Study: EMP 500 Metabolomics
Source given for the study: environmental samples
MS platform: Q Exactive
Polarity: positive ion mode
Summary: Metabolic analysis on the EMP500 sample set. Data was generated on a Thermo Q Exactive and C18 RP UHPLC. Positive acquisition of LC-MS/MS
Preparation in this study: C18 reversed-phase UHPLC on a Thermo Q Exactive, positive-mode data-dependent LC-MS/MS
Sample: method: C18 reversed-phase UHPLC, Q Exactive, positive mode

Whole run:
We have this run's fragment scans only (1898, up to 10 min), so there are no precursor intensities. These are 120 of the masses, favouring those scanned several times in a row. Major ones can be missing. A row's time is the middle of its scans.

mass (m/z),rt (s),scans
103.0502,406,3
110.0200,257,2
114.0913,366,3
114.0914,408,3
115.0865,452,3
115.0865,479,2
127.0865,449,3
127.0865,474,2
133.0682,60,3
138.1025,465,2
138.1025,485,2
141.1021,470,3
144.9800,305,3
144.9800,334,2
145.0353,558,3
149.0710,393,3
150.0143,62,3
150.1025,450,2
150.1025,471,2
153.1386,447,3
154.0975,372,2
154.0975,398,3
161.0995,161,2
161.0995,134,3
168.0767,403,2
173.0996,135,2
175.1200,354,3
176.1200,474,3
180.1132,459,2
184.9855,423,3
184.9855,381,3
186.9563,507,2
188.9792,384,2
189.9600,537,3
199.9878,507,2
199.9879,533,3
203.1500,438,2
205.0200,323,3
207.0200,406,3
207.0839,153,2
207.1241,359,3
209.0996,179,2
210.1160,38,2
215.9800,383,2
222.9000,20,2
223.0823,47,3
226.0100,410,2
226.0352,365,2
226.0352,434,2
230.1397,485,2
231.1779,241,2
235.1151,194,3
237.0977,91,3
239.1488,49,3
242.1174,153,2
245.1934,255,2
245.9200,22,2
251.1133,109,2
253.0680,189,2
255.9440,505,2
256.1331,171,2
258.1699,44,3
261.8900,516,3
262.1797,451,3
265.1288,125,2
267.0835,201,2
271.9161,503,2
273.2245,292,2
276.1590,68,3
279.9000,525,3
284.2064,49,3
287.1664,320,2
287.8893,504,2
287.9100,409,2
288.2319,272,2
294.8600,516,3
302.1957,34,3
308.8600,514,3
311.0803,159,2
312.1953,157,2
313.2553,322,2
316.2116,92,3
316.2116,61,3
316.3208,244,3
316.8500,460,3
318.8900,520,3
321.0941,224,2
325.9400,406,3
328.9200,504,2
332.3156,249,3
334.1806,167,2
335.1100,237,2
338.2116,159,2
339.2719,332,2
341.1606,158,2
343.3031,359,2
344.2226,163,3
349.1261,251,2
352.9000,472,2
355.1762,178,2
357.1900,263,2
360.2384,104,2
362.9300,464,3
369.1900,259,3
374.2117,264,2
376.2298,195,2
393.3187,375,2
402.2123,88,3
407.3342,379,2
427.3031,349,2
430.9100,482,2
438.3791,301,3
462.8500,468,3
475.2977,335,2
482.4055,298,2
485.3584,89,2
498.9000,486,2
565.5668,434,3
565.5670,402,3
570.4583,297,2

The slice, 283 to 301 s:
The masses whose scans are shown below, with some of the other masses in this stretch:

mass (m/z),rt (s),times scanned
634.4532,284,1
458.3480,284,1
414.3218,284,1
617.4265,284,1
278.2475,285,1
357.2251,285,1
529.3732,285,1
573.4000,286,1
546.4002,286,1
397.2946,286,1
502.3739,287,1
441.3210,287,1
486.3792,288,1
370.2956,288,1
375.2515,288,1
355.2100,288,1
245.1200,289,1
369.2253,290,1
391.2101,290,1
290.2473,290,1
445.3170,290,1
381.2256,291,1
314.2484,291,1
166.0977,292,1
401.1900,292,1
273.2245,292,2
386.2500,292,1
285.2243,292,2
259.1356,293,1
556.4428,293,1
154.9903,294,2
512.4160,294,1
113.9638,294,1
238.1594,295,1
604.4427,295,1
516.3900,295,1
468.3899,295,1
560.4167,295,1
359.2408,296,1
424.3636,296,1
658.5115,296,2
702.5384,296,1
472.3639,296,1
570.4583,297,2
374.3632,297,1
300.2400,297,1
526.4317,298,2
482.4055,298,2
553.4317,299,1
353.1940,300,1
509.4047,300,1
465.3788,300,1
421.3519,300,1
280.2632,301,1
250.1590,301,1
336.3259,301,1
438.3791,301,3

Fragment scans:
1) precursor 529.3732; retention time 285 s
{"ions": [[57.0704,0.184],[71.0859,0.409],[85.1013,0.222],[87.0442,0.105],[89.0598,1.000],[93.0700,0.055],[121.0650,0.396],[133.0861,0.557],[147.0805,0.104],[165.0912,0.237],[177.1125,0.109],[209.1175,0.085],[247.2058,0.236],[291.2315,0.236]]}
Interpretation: Ion C29H53O8+, likely [M+H]+ of C29H52O8; structure open. Likely class: Phenol ethers.
Possible structures for C29H52O8 [M+H]+ (probability):
  CCCCCCCCCc1ccc(OCCOCCOCCOCCOCCOCCOCCO)cc1: 43%
  CCCCCCC(C)(C)c1ccc(OCCOCCOCCOCCOCCOCCOCCO)cc1: 5%
  CCCCCCCCCc1ccccc1OCCOCCOCCOCCOCCOCCOCCO: 3%
  not listed: 49%

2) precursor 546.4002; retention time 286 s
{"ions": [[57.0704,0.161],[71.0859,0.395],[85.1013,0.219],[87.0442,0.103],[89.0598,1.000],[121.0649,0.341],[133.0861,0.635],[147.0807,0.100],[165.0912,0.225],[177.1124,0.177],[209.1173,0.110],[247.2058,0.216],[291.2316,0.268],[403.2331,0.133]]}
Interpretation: Elutes with scan 1, and the two masses fit one molecule, C29H52O8, as [M+H]+ there and [M+NH4]+ here. Tentatively CCCCCCCCCc1ccc(OCCOCCOCCOCCOCCOCCOCCO)cc1 or a related isomer (C29H52O8, [M+NH4]+). Likely class: Benzene and substituted derivatives.
Possible structures for C29H52O8 [M+NH4]+ (probability):
  CCCCCCCCCc1ccc(OCCOCCOCCOCCOCCOCCOCCO)cc1: 22%
  CCCCCCC(C)(C)c1ccc(OCCOCCOCCOCCOCCOCCOCCO)cc1: 18%
  not listed: 60%

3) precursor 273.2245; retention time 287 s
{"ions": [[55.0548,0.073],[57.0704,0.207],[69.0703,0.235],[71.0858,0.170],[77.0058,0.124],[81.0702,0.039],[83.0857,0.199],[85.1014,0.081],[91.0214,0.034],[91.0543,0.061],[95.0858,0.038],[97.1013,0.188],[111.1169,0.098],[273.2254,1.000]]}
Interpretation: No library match. Candidate ion formulas, none certain: C16H33OS+, score 0.51. If right, neutral C16H32OS, [M+H]+. Low-mass fragments fit 97.1013 C7H13+, 83.0857 C6H11+, 71.0858 C5H11+, 69.0703 C5H9+, 57.0704 C4H9+.

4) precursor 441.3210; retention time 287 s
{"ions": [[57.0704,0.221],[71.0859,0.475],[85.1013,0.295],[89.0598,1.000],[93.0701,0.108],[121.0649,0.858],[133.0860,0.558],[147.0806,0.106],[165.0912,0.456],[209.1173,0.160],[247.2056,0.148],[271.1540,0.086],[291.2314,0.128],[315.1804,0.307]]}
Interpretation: Assigned product ions: 121.0649 C8H9O+, 71.0859 C5H11+. Tentatively CCCCCCC(C)(C)c1ccc(OCCOCCOCCOCCOCCO)cc1 or a related isomer (C25H44O6, [M+H]+). Likely class: Benzene and substituted derivatives.
Possible structures for C25H44O6 [M+H]+ (probability):
  CCCCCCC(C)(C)c1ccc(OCCOCCOCCOCCOCCO)cc1: 19%
  CCCCCCCCCc1ccc(OCCOCCOCCOCCOCCO)cc1: 13%
  not listed: 68%

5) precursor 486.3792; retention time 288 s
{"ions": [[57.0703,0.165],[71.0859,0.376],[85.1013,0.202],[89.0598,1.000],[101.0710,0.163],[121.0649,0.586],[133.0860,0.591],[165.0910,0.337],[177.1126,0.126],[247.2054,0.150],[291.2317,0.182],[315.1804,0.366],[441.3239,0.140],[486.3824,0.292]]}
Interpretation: Peaks explained: 315.1804 C16H27O6+, 165.0910 C10H13O2+, 121.0649 C8H9O+, 71.0859 C5H11+. Ion C27H52NO6+, likely [M+NH4]+ of C27H48O6; structure open.

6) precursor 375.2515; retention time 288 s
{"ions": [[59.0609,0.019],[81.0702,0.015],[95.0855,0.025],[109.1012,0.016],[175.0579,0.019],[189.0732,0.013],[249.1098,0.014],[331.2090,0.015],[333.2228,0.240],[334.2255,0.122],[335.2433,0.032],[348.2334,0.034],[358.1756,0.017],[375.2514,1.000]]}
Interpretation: Tentative composition C23H35O4+. This scan alone may not settle the call.

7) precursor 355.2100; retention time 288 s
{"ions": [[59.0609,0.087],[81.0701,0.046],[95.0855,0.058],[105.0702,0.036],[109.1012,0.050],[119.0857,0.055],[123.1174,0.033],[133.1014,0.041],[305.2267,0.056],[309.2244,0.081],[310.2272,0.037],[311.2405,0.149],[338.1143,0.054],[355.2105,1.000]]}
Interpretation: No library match. Formula: undetermined. Low-mass fragments fit 119.0857 C9H11+, 109.1012 C8H13+, 95.0855 C7H11+, 81.0701 C6H9+, 59.0609 C2H7N2+.

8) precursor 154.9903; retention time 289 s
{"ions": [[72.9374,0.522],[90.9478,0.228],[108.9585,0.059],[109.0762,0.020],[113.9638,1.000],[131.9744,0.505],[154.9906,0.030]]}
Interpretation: Likely inorganic or metal-containing ion.

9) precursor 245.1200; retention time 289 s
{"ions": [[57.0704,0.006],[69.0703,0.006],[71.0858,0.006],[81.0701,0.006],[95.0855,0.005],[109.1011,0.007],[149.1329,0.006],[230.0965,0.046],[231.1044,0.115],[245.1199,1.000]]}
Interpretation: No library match. Candidate ion formulas, none certain: C12H21O3S+, score 0.46. Low-mass fragments fit 149.1329 C11H17+, 109.1011 C8H13+, 81.0701 C6H9+, 69.0703 C5H9+, 57.0704 C4H9+.

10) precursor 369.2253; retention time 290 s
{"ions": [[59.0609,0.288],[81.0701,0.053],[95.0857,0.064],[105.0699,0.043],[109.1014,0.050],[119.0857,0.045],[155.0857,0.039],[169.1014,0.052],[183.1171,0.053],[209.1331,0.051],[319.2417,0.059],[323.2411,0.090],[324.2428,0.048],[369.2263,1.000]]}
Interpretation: Tentative composition C18H34NaO6+. The call may need more than this one scan.
Possible structures for C18H34O6 [M+Na]+ (probability):
  Phloionic acid, O=C(O)CCCCCCCC(O)C(O)CCCCCCCC(=O)O: 15%
  not listed: 85%

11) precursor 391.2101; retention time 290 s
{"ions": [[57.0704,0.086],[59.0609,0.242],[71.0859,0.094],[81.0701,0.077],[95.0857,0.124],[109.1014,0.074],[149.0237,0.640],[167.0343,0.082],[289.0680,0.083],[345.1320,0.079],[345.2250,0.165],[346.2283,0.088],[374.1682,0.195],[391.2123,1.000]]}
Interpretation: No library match. Formula: undetermined. Low-mass fragments fit 95.0857 C7H11+, 81.0701 C6H9+, 71.0859 C5H11+, 59.0609 C2H7N2+, 57.0704 C4H9+.

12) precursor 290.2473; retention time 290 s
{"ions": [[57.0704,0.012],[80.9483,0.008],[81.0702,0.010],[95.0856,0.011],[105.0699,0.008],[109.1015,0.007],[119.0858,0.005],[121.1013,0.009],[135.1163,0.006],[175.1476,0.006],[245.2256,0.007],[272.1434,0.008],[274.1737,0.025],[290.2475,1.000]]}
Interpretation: Tentative composition C19H32NO+.

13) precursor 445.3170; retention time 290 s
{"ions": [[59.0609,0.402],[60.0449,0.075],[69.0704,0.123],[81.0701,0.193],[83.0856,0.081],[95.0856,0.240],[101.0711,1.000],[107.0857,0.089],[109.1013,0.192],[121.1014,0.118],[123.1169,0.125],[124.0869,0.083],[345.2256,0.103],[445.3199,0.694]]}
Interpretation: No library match. Candidate ion formulas, none certain: C25H41N4O3+, score 0.85. If right, neutral C25H40N4O3, [M+H]+. Low-mass fragments fit 109.1013 C8H13+, 101.0711 C4H9N2O+, 95.0856 C7H11+, 81.0701 C6H9+, 59.0609 C2H7N2+.

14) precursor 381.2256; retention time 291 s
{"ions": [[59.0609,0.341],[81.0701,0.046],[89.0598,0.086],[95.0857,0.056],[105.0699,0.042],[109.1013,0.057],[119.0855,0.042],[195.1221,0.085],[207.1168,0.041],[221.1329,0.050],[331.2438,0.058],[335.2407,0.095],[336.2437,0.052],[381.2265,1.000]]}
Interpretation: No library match. Formula: undetermined. Low-mass fragments fit 109.1013 C8H13+, 95.0857 C7H11+, 89.0598 C4H9O2+, 81.0701 C6H9+, 59.0609 C2H7N2+.

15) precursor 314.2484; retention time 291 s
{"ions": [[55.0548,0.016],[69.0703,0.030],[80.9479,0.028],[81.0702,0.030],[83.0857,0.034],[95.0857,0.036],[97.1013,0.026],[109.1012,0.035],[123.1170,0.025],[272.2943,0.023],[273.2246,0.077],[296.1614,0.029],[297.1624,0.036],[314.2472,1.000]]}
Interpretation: Tentative composition C21H32NO+. This scan alone may not settle the call.

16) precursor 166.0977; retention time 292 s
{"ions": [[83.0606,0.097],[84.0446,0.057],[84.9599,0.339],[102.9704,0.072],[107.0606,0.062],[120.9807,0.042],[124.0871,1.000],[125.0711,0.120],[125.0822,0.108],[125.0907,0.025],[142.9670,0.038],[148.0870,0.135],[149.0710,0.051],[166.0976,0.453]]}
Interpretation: Ion C8H12N3O+, likely [M+H]+ of C8H11N3O; structure open.
Possible structures for C8H11N3O [M+H]+ (probability):
  N-(2,4-diaminophenyl)acetamide, CC(=O)Nc1ccc(N)cc1N: 8%
  CC(=O)Nc1cnc(C)nc1C (in silico): 5%
  N-(2,5-dimethylpyrimidin-4-yl)acetamide, CC(=O)Nc1nc(C)ncc1C (in silico): 3%
  not listed: 84%

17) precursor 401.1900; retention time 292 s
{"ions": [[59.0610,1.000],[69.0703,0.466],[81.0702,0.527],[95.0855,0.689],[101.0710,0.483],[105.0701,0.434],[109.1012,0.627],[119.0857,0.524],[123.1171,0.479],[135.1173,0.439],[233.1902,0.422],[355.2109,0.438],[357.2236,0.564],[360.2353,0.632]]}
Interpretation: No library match. Formula: undetermined. Low-mass fragments fit 119.0857 C9H11+, 109.1012 C8H13+, 95.0855 C7H11+, 81.0702 C6H9+, 59.0610 C2H7N2+.

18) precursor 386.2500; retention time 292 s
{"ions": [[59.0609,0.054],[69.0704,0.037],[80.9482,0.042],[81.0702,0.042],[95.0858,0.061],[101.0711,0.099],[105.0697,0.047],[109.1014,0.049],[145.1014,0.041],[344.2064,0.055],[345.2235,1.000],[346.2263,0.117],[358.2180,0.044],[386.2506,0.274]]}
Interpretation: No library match. Formula: undetermined. Low-mass fragments fit 101.0711 C4H9N2O+, 95.0858 C7H11+, 59.0609 C2H7N2+.

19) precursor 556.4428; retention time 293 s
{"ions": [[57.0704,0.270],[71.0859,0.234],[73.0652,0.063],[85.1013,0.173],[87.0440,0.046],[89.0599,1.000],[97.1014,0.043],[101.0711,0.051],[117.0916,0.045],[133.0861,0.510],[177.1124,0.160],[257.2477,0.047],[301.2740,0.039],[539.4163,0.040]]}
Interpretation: Likely Octaethylene glycol monododecyl ether, CCCCCCCCCCCCOCCOCCOCCOCCOCCOCCOCCOCCO or a close isomer (C28H58O9, [M+NH4]+). Likely class: Organooxygen compounds.

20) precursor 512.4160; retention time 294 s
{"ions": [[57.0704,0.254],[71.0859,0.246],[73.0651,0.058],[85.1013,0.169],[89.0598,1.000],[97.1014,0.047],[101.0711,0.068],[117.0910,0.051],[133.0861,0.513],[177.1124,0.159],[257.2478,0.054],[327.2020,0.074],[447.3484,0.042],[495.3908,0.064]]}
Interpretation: Assigned product ions: 177.1124 C8H17O4+, 133.0861 C6H13O3+, 89.0598 C4H9O2+, 85.1013 C6H13+, 71.0859 C5H11+, 57.0704 C4H9+. Tentatively Dodecylheptaglycol, CCCCCCCCCCCCOCCOCCOCCOCCOCCOCCOCCO or a related isomer (C26H54O8, [M+NH4]+). Likely class: Organooxygen compounds.

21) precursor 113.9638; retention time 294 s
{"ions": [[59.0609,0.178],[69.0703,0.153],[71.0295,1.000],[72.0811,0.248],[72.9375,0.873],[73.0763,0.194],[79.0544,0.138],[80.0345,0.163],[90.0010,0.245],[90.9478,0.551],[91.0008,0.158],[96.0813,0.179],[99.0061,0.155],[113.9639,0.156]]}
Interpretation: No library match. Formula: undetermined.

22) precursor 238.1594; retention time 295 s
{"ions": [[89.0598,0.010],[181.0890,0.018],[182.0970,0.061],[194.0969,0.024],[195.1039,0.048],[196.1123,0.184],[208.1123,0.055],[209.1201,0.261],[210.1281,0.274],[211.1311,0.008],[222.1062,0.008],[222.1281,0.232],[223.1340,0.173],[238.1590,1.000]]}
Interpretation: The ion is C17H20N+. Likely class: Indoles and derivatives.

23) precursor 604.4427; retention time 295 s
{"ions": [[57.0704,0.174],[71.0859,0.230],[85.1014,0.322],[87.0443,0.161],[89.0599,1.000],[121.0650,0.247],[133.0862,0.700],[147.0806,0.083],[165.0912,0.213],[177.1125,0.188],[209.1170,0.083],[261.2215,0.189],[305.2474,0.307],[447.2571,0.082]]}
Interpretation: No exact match. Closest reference: Nonoxynol-9, CCCCCCCCCc1ccc(OCCOCCOCCOCCOCCOCCOCCOCCOCCO)cc1 ([M+NH4]+ 634.4525), shifted by -30.0106 (-CH2O). That gives C32H58O9 ([M+NH4]+). Treat the relationship as a lead only.

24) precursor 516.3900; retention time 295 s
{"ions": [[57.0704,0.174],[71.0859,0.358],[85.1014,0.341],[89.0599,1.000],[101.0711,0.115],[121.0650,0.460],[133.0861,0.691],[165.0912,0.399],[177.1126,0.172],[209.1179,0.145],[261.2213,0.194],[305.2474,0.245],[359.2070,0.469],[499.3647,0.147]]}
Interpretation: The ion is C28H54NO7+.

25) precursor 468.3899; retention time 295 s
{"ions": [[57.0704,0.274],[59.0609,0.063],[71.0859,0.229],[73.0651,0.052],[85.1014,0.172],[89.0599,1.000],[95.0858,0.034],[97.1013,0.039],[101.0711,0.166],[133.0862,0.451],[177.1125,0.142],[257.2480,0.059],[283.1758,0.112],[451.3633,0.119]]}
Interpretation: Tentatively Hexaethylene glycol monododecyl ether, CCCCCCCCCCCCOCCOCCOCCOCCOCCOCCO or a related isomer (C24H50O7, [M+NH4]+). Likely class: Organooxygen compounds.

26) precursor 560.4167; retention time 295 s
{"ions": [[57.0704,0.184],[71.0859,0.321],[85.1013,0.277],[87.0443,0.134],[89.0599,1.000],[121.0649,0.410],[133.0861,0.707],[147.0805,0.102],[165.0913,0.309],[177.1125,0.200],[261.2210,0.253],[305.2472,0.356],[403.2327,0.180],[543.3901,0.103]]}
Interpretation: Ion C30H58NO8+, likely [M+NH4]+ of C30H54O8; structure open.

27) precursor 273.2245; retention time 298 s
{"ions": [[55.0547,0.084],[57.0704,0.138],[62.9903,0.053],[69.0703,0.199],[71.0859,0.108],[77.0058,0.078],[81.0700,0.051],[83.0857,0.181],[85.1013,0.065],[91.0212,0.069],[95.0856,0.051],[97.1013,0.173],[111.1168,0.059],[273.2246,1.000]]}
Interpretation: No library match. Formula: undetermined. Low-mass fragments fit 97.1013 C7H13+, 83.0857 C6H11+, 71.0859 C5H11+, 69.0703 C5H9+, 57.0704 C4H9+.

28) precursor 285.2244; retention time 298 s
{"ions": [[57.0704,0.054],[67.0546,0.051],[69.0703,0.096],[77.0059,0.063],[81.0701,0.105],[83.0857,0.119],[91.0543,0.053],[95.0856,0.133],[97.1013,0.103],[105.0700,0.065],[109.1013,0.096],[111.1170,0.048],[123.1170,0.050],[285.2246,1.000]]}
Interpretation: Ion C17H33OS+, likely [M+H]+ of C17H32OS; structure open. This scan alone may not settle the call.

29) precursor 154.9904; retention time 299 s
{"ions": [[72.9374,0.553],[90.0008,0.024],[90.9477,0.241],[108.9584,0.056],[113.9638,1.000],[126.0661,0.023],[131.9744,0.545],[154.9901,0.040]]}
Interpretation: Likely inorganic or metal-containing ion.

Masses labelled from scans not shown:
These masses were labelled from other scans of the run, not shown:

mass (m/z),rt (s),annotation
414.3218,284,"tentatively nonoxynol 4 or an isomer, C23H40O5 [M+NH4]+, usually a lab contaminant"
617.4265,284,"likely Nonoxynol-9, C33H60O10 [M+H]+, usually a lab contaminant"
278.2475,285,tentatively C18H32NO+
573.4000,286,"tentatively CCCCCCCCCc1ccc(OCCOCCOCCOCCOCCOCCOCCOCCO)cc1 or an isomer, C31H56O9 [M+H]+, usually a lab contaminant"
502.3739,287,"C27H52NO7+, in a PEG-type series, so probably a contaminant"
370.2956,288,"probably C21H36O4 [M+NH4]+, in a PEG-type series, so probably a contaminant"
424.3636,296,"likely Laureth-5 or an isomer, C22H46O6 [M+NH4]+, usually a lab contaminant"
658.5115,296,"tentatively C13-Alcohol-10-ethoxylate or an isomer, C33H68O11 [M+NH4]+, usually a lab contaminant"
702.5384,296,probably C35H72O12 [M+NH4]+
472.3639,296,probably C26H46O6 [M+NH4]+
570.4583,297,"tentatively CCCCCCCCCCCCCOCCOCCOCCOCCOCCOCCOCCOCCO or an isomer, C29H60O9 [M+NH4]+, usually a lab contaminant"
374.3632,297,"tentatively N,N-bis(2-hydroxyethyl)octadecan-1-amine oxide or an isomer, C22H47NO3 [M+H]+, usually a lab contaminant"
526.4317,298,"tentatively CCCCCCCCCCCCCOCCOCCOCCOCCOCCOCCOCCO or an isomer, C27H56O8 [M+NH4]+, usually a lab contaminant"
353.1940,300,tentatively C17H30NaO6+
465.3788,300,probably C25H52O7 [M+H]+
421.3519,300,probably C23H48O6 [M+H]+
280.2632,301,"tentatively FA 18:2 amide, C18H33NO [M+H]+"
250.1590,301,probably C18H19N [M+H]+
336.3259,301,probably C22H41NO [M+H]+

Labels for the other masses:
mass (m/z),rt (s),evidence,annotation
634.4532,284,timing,"probably [M+NH4]+ of the molecule that gives 617.4265 (likely Nonoxynol-9), usually a lab contaminant"
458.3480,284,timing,"probably [M+NH4]+ of the molecule that gives 441.3210 (tentatively CCCCCCC(C)(C)c1ccc(OCCOCCOCCOCCOCCO)cc1 or an isomer), usually a lab contaminant"
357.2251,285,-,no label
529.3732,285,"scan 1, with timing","probably [M+H]+ of the molecule that gives 546.4002 (tentatively CCCCCCCCCc1ccc(OCCOCCOCCOCCOCCOCCOCCO)cc1 or an isomer), usually a lab contaminant"
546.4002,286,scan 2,"tentatively CCCCCCCCCc1ccc(OCCOCCOCCOCCOCCOCCOCCO)cc1 or an isomer, C29H52O8 [M+NH4]+, usually a lab contaminant"
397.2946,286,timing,"probably [M+H]+ of the molecule that gives 414.3218 (tentatively nonoxynol 4 or an isomer), usually a lab contaminant"
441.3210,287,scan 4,"tentatively CCCCCCC(C)(C)c1ccc(OCCOCCOCCOCCOCCO)cc1 or an isomer, C25H44O6 [M+H]+, usually a lab contaminant"
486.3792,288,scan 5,probably C27H48O6 [M+NH4]+
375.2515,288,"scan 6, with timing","tentatively C23H35O4+, though it may just be [M+Na]+ of the molecule that gives 370.2956 (C21H36O4)"
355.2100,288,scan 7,no label
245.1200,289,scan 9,no label
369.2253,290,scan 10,tentatively C18H34NaO6+
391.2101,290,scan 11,no label
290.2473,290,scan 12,tentatively C19H32NO+
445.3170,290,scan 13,no label
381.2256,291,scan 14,no label
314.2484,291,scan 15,tentatively C21H32NO+
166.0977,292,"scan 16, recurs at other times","probably C8H11N3O [M+H]+ (perhaps background, or a peak's tail)"
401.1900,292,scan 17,no label
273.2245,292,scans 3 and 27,no label
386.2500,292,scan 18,no label
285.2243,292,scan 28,probably C17H32OS [M+H]+
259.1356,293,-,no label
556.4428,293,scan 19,"likely Octaethylene glycol monododecyl ether or an isomer, C28H58O9 [M+NH4]+, usually a lab contaminant"
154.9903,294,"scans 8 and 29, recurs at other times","probably an inorganic or metal-containing ion (perhaps background, or a peak's tail)"
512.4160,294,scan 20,"tentatively Dodecylheptaglycol or an isomer, C26H54O8 [M+NH4]+, usually a lab contaminant"
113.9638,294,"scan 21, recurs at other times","no label (perhaps background, or a peak's tail)"
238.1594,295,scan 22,C17H20N+
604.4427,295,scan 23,probably C32H58O9 [M+NH4]+
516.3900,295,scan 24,C28H54NO7+
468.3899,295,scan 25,"tentatively Hexaethylene glycol monododecyl ether or an isomer, C24H50O7 [M+NH4]+, usually a lab contaminant"
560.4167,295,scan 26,probably C30H54O8 [M+NH4]+
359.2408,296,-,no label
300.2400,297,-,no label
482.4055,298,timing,probably [M+NH4]+ of the molecule that gives 465.3788 (C25H52O7)
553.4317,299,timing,"probably [M+H]+ of the molecule that gives 570.4583 (tentatively CCCCCCCCCCCCCOCCOCCOCCOCCOCCOCCOCCOCCO or an isomer), usually a lab contaminant"
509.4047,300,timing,"probably [M+H]+ of the molecule that gives 526.4317 (tentatively CCCCCCCCCCCCCOCCOCCOCCOCCOCCOCCOCCO or an isomer), usually a lab contaminant"
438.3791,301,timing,probably [M+NH4]+ of the molecule that gives 421.3519 (C23H48O6)

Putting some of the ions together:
- At 284 s, 2 masses probably come from one molecule, tentatively nonoxynol 4 or an isomer (C23H40O5), usually a lab contaminant: 414.3218 [M+NH4]+ and 397.2946 [M+H]+.
- At 284 s, 2 masses probably come from one molecule, likely Nonoxynol-9 (C33H60O10), usually a lab contaminant: 617.4265 [M+H]+ and 634.4532 [M+NH4]+.
- At 286 s, 2 masses probably come from one molecule, tentatively CCCCCCCCCc1ccc(OCCOCCOCCOCCOCCOCCOCCO)cc1 or an isomer (C29H52O8), usually a lab contaminant: 546.4002 [M+NH4]+ and 529.3732 [M+H]+.
- At 287 s, 2 masses probably come from one molecule, tentatively CCCCCCC(C)(C)c1ccc(OCCOCCOCCOCCOCCO)cc1 or an isomer (C25H44O6), usually a lab contaminant: 441.3210 [M+H]+ and 458.3480 [M+NH4]+.
- At 297 s, 2 masses probably come from one molecule, tentatively CCCCCCCCCCCCCOCCOCCOCCOCCOCCOCCOCCOCCO or an isomer (C29H60O9), usually a lab contaminant: 570.4583 [M+NH4]+ and 553.4317 [M+H]+.
- At 298 s, 2 masses probably come from one molecule, tentatively CCCCCCCCCCCCCOCCOCCOCCOCCOCCOCCOCCO or an isomer (C27H56O8), usually a lab contaminant: 526.4317 [M+NH4]+ and 509.4047 [M+H]+.
- At 300 s, 2 masses probably come from one molecule, C25H52O7: 465.3788 [M+H]+ and 482.4055 [M+NH4]+.
- At 300 s, 2 masses probably come from one molecule, C23H48O6: 421.3519 [M+H]+ and 438.3791 [M+NH4]+.